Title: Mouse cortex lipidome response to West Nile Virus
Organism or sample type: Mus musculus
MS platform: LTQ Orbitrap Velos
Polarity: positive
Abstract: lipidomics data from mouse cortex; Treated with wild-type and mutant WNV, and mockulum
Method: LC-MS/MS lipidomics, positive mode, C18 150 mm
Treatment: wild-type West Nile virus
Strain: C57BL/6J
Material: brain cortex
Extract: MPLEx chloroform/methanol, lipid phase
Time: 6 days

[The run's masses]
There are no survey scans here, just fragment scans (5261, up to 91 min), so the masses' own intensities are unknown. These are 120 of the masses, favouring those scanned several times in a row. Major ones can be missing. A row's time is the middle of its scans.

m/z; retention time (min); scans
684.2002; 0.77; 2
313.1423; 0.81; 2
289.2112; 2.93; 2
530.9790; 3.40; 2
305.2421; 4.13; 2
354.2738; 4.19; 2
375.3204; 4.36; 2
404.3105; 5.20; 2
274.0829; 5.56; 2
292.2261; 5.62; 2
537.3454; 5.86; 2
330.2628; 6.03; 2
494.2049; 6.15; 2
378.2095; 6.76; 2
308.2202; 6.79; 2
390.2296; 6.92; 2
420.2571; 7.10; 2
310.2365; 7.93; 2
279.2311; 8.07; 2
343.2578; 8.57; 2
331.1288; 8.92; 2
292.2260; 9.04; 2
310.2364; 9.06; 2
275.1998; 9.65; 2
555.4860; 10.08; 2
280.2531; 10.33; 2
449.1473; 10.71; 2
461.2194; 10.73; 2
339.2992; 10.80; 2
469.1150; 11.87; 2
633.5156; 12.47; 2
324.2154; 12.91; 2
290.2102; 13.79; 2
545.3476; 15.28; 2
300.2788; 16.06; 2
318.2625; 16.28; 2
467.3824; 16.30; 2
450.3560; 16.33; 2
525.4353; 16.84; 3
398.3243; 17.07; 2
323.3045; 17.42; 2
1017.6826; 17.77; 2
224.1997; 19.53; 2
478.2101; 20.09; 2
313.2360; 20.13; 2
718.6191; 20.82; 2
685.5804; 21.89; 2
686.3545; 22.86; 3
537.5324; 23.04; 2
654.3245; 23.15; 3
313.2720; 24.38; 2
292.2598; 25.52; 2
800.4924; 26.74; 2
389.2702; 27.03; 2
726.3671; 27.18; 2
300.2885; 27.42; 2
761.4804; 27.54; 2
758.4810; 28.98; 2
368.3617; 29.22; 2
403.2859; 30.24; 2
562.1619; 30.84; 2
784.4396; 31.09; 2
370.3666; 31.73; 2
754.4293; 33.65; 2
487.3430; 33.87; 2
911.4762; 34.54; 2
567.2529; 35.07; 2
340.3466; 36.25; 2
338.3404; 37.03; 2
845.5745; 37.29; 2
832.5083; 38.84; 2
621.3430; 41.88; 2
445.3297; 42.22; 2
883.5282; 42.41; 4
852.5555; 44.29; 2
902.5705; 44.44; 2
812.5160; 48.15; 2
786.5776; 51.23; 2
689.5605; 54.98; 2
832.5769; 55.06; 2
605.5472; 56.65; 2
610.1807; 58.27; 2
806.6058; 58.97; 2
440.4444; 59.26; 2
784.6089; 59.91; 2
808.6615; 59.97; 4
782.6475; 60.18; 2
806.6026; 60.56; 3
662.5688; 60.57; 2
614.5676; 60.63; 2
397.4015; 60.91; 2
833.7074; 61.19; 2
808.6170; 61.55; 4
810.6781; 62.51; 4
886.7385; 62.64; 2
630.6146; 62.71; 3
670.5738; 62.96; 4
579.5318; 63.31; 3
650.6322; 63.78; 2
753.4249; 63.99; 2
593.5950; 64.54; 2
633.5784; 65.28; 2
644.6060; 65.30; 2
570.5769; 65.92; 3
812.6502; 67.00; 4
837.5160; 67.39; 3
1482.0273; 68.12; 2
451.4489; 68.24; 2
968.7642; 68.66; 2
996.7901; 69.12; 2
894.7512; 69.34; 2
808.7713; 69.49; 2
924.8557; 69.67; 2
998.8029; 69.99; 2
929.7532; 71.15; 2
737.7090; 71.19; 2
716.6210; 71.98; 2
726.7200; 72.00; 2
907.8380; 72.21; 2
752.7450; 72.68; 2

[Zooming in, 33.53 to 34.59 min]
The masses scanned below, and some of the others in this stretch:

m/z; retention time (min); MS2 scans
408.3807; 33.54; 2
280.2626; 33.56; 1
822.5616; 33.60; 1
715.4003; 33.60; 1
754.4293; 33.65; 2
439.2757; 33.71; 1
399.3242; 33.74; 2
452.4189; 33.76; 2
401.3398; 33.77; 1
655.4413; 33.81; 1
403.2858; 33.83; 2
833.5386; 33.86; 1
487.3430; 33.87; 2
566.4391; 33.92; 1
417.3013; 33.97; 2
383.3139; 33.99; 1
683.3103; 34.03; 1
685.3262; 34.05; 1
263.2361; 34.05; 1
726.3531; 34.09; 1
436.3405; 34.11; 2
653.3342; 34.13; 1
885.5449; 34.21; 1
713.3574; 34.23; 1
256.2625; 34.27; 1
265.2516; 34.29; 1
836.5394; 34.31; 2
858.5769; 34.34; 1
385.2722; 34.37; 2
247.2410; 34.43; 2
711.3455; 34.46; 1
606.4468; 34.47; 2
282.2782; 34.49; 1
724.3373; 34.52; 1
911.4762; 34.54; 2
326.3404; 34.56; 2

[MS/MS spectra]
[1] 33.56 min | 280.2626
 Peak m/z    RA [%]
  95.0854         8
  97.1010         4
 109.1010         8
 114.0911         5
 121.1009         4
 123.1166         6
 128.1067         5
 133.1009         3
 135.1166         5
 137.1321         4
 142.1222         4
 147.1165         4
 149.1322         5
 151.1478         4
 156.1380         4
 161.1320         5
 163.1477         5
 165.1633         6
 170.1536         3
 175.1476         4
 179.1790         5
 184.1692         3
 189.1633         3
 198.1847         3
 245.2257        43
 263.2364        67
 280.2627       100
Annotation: Composition C18H34NO+; not identified further. Likely class: Fatty Acyls.
Peak assignments: m/z 280.2627 C18H34NO+ precursor; m/z 263.2364 C18H31O+ (loss of NH3); m/z 245.2257 C18H29+ (loss of H2O + NH3); m/z 198.1847 C12H24NO+ (loss of C6H10); m/z 184.1692 C11H22NO+ (loss of C7H12); m/z 179.1790 C13H23+; m/z 170.1536 C10H20NO+; m/z 165.1633 C12H21+; m/z 163.1477 C12H19+; m/z 156.1380 C9H18NO+; m/z 151.1478 C11H19+; m/z 149.1322 C11H17+; m/z 147.1165 C11H15+; m/z 142.1222 C8H16NO+; m/z 137.1321 C10H17+; m/z 135.1166 C10H15+; m/z 133.1009 C10H13+; m/z 128.1067 C7H14NO+; m/z 123.1166 C9H15+; m/z 121.1009 C9H13+; m/z 114.0911 C6H12NO+; m/z 109.1010 C8H13+; m/z 97.1010 C7H13+; m/z 95.0854 C7H11+

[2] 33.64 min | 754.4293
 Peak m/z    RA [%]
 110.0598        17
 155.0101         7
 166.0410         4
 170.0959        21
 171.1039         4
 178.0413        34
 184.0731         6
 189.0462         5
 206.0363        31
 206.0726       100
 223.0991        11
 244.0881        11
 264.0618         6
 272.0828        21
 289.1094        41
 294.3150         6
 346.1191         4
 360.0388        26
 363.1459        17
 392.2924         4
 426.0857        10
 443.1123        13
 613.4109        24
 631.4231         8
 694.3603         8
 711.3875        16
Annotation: Losses from the precursor: C2H8NO4P to 613.4109. Low-mass fragments fit 170.0959 C12H12N+.

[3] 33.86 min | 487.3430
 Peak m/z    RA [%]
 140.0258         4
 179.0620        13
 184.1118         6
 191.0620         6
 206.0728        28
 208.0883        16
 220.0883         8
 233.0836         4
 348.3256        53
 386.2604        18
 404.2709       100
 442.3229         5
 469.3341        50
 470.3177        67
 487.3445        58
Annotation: Losses from the precursor: NH3 to 470.3177, H2O to 469.3341. Formula candidates: C30H48ClN2O+, score 0.27.

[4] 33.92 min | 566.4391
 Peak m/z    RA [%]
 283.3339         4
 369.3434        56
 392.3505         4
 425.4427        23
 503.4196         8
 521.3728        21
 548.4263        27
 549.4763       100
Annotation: Tentative composition C33H60NO6+.

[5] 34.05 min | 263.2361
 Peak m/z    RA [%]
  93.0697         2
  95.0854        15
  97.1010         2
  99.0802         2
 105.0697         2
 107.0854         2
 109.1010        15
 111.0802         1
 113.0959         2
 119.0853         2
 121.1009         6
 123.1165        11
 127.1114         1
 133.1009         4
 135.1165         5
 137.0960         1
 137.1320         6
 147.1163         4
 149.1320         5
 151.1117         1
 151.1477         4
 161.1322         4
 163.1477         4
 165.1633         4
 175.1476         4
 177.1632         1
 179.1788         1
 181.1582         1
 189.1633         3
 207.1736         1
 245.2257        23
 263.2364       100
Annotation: Composition C18H31O+; not identified further. Likely class: Fatty Acyls.
Peak assignments: m/z 263.2364 C18H31O+ precursor; m/z 245.2257 C18H29+ (loss of H2O); m/z 207.1736 C14H23O+ (loss of C4H8); m/z 189.1633 C14H21+ (loss of C4H10O); m/z 181.1582 C12H21O+ (loss of C6H10); m/z 179.1788 C13H23+ (loss of C5H8O); m/z 177.1632 C13H21+ (loss of C5H10O); m/z 175.1476 C13H19+ (loss of C5H12O); m/z 165.1633 C12H21+ (loss of C6H10O); m/z 163.1477 C12H19+; m/z 161.1322 C12H17+; m/z 151.1477 C11H19+; m/z 151.1117 C10H15O+; m/z 149.1320 C11H17+; m/z 147.1163 C11H15+; m/z 137.1320 C10H17+; m/z 137.0960 C9H13O+; m/z 135.1165 C10H15+; m/z 133.1009 C10H13+; m/z 127.1114 C8H15O+; m/z 123.1165 C9H15+; m/z 121.1009 C9H13+; m/z 119.0853 C9H11+; m/z 113.0959 C7H13O+; m/z 111.0802 C7H11O+; m/z 109.1010 C8H13+; m/z 107.0854 C8H11+; m/z 105.0697 C8H9+; m/z 99.0802 C6H11O+; m/z 97.1010 C7H13+; m/z 95.0854 C7H11+; m/z 93.0697 C7H9+

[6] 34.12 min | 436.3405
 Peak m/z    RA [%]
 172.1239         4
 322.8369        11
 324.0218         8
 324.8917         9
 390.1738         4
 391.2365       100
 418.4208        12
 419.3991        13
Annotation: Tentative composition C26H46NO4+. Much of the strong signal is not assigned to this ion.

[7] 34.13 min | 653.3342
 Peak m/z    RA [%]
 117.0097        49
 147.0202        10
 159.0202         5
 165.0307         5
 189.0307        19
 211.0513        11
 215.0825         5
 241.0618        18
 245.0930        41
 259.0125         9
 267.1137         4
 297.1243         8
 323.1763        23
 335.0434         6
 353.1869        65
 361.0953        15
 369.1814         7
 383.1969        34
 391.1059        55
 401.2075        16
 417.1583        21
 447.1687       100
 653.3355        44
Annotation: Tentative composition C34H55O8P2+.
Peak assignments: m/z 653.3355 C34H55O8P2+ precursor; m/z 447.1687 C20H33O7P2+; m/z 417.1583 C19H31O6P2+; m/z 391.1059 C16H25O7P2+; m/z 383.1969 C20H32O5P+; m/z 369.1814 C19H30O5P+; m/z 361.0953 C15H23O6P2+; m/z 353.1869 C19H30O4P+; m/z 335.0434 C12H17O7P2+; m/z 323.1763 C18H28O3P+; m/z 297.1243 C15H22O4P+; m/z 267.1137 C14H20O3P+; m/z 259.0125 C6H13O7P2+; m/z 245.0930 C11H18O4P+; m/z 241.0618 C11H14O4P+; m/z 215.0825 C10H16O3P+; m/z 211.0513 C10H12O3P+; m/z 189.0307 C7H10O4P+; m/z 165.0307 C5H10O4P+; m/z 159.0202 C6H8O3P+; m/z 147.0202 C5H8O3P+

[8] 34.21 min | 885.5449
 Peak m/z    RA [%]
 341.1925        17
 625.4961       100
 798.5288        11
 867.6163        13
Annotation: Ion C47H82O13P+, likely [M+H]+ of C47H81O13P; structure open. Likely class: Glycerophospholipids. This scan alone may not settle the call.
Peak assignments: m/z 798.5288 C47H74O10+•

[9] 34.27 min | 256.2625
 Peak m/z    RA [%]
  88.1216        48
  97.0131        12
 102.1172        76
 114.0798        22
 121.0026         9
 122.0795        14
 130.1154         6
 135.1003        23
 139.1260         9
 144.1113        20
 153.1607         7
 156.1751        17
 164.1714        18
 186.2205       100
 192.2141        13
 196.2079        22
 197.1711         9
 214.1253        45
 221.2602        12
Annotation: Tentative composition C16H34NO+.

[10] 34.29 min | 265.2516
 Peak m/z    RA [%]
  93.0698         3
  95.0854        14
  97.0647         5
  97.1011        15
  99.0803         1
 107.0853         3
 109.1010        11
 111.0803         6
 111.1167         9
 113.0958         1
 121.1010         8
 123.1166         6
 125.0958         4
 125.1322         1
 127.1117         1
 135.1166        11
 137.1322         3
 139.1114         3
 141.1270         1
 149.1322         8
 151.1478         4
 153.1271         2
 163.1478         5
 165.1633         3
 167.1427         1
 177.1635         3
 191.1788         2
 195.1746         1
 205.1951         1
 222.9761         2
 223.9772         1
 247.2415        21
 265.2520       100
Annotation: Composition C18H33O+; not identified further. Likely class: Fatty Acyls.
Peak assignments: m/z 265.2520 C18H33O+ precursor; m/z 247.2415 C18H31+ (loss of H2O); m/z 205.1951 C15H25+ (loss of C3H8O); m/z 195.1746 C13H23O+ (loss of C5H10); m/z 191.1788 C14H23+ (loss of C4H10O); m/z 177.1635 C13H21+ (loss of C5H12O); m/z 167.1427 C11H19O+ (loss of C7H14); m/z 165.1633 C12H21+; m/z 163.1478 C12H19+; m/z 153.1271 C10H17O+; m/z 151.1478 C11H19+; m/z 149.1322 C11H17+; m/z 141.1270 C9H17O+; m/z 139.1114 C9H15O+; m/z 137.1322 C10H17+; m/z 135.1166 C10H15+; m/z 127.1117 C8H15O+; m/z 125.1322 C9H17+; m/z 125.0958 C8H13O+; m/z 123.1166 C9H15+; m/z 121.1010 C9H13+; m/z 113.0958 C7H13O+; m/z 111.1167 C8H15+; m/z 111.0803 C7H11O+; m/z 109.1010 C8H13+; m/z 107.0853 C8H11+; m/z 99.0803 C6H11O+; m/z 97.1011 C7H13+; m/z 97.0647 C6H9O+; m/z 95.0854 C7H11+; m/z 93.0698 C7H9+

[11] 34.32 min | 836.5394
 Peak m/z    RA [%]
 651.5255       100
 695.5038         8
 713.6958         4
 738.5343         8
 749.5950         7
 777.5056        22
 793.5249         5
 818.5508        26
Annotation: Tentative composition C46H79NO10P+. Likely class: Glycerophospholipids.
Peak assignments: m/z 777.5056 C44H74O9P+ (loss of C2H5NO)

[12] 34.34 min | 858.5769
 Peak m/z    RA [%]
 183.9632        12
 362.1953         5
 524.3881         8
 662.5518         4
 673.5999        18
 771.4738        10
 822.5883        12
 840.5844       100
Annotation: Tentative composition C46H85NO11P+. This scan alone may not settle the call. Much of the strong signal is not assigned to this ion.

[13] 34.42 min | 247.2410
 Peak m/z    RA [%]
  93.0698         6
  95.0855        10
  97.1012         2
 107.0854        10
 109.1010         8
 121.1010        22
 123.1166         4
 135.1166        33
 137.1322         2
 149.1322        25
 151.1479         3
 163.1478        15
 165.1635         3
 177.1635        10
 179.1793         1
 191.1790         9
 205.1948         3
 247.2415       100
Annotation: Composition C18H31+; not identified further.
Peak assignments: m/z 247.2415 C18H31+ precursor; m/z 205.1948 C15H25+ (loss of C3H6); m/z 191.1790 C14H23+ (loss of C4H8); m/z 179.1793 C13H23+ (loss of C5H8); m/z 177.1635 C13H21+ (loss of C5H10); m/z 165.1635 C12H21+ (loss of C6H10); m/z 163.1478 C12H19+ (loss of C6H12); m/z 151.1479 C11H19+ (loss of C7H12); m/z 149.1322 C11H17+ (loss of C7H14); m/z 137.1322 C10H17+; m/z 135.1166 C10H15+; m/z 123.1166 C9H15+; m/z 121.1010 C9H13+; m/z 109.1010 C8H13+; m/z 107.0854 C8H11+; m/z 97.1012 C7H13+; m/z 95.0855 C7H11+; m/z 93.0698 C7H9+

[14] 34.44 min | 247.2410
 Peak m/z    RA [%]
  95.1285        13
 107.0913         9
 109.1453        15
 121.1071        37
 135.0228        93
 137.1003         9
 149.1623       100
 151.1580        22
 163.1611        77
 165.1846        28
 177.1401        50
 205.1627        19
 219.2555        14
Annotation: Composition C18H31+; not identified further. This scan alone may not settle the call. Much of the strong signal is not assigned to this ion.

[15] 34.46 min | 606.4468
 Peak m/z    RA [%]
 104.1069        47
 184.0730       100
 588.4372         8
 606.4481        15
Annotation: Level 3: LPC 24:1 | C32H64NO7P | [M+H]+. The chain is known only by its carbons and double bonds.
Peak assignments: m/z 606.4481 C32H65NO7P+ precursor; m/z 588.4372 C32H63NO6P+ (loss of H2O); m/z 184.0730 C5H15NO4P+; m/z 104.1069 C5H14NO+

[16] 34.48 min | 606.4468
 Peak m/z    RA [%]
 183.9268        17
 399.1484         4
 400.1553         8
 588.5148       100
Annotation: Composition C32H65NO7P+; not identified further. This scan alone may not settle the call. Much of the strong signal is not assigned to this ion.

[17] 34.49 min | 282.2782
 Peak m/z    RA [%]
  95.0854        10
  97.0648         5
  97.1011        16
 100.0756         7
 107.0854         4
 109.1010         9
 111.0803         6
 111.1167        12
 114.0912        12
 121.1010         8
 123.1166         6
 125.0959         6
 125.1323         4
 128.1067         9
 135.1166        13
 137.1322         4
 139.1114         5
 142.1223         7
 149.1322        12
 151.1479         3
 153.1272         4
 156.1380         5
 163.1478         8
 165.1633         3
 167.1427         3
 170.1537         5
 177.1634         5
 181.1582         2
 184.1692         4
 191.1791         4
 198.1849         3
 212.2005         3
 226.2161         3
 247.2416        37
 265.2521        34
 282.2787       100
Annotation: A weak lead: FA 18:1 amide, C18H35NO, [M+H]+.
Peak assignments: m/z 282.2787 C18H36NO+ precursor; m/z 265.2521 C18H33O+ (loss of NH3); m/z 247.2416 C18H31+ (loss of H2O + NH3); m/z 226.2161 C14H28NO+ (loss of C4H8); m/z 212.2005 C13H26NO+ (loss of C5H10); m/z 198.1849 C12H24NO+ (loss of C6H12); m/z 184.1692 C11H22NO+ (loss of C7H14); m/z 181.1582 C12H21O+; m/z 170.1537 C10H20NO+; m/z 167.1427 C11H19O+; m/z 165.1633 C12H21+; m/z 156.1380 C9H18NO+; m/z 153.1272 C10H17O+; m/z 151.1479 C11H19+; m/z 149.1322 C11H17+; m/z 142.1223 C8H16NO+; m/z 139.1114 C9H15O+; m/z 137.1322 C10H17+; m/z 135.1166 C10H15+; m/z 128.1067 C7H14NO+; m/z 125.1323 C9H17+; m/z 125.0959 C8H13O+; m/z 123.1166 C9H15+; m/z 121.1010 C9H13+; m/z 114.0912 C6H12NO+; m/z 111.1167 C8H15+; m/z 111.0803 C7H11O+; m/z 109.1010 C8H13+; m/z 107.0854 C8H11+; m/z 100.0756 C5H10NO+; m/z 97.1011 C7H13+; m/z 97.0648 C6H9O+; m/z 95.0854 C7H11+

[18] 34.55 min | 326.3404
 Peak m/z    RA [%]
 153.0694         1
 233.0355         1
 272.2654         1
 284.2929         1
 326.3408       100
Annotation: Tentative composition C21H44NO+.

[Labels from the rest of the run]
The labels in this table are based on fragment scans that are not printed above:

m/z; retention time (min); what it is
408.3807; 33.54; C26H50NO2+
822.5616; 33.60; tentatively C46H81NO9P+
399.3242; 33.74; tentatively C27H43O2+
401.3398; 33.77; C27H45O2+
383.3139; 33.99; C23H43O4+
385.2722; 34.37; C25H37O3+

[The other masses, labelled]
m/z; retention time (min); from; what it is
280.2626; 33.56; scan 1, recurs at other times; C18H34NO+ (perhaps background, or a peak's tail)
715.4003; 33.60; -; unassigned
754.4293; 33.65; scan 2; unassigned
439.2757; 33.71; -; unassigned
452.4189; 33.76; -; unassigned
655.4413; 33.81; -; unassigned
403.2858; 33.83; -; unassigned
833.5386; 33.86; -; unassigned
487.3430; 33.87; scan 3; unassigned
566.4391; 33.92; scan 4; tentatively C33H60NO6+
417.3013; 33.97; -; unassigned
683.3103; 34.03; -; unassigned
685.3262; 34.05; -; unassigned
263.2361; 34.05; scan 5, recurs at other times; C18H31O+ (perhaps background, or a peak's tail)
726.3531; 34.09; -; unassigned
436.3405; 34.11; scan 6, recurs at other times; tentatively C26H46NO4+ (the spectrum may be mixed) (perhaps background, or a peak's tail)
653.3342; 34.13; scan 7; tentatively C34H55O8P2+
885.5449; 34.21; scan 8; probably C47H81O13P [M+H]+
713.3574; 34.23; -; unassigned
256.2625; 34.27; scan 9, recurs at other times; tentatively C16H34NO+ (perhaps background, or a peak's tail)
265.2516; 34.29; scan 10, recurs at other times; C18H33O+ (perhaps background, or a peak's tail)
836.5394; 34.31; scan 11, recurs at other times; tentatively C46H79NO10P+ (perhaps background, or a peak's tail)
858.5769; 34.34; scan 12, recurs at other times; tentatively C46H85NO11P+ (the spectrum may be mixed) (perhaps background, or a peak's tail)
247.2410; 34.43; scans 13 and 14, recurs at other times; C18H31+ (perhaps background, or a peak's tail)
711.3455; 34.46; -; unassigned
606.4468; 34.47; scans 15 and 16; LPC 24:1, C32H64NO7P [M+H]+
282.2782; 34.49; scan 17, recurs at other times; tentatively FA 18:1 amide, C18H35NO [M+H]+, usually a lab contaminant (perhaps background, or a peak's tail)
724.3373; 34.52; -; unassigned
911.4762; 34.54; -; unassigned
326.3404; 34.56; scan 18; tentatively C21H44NO+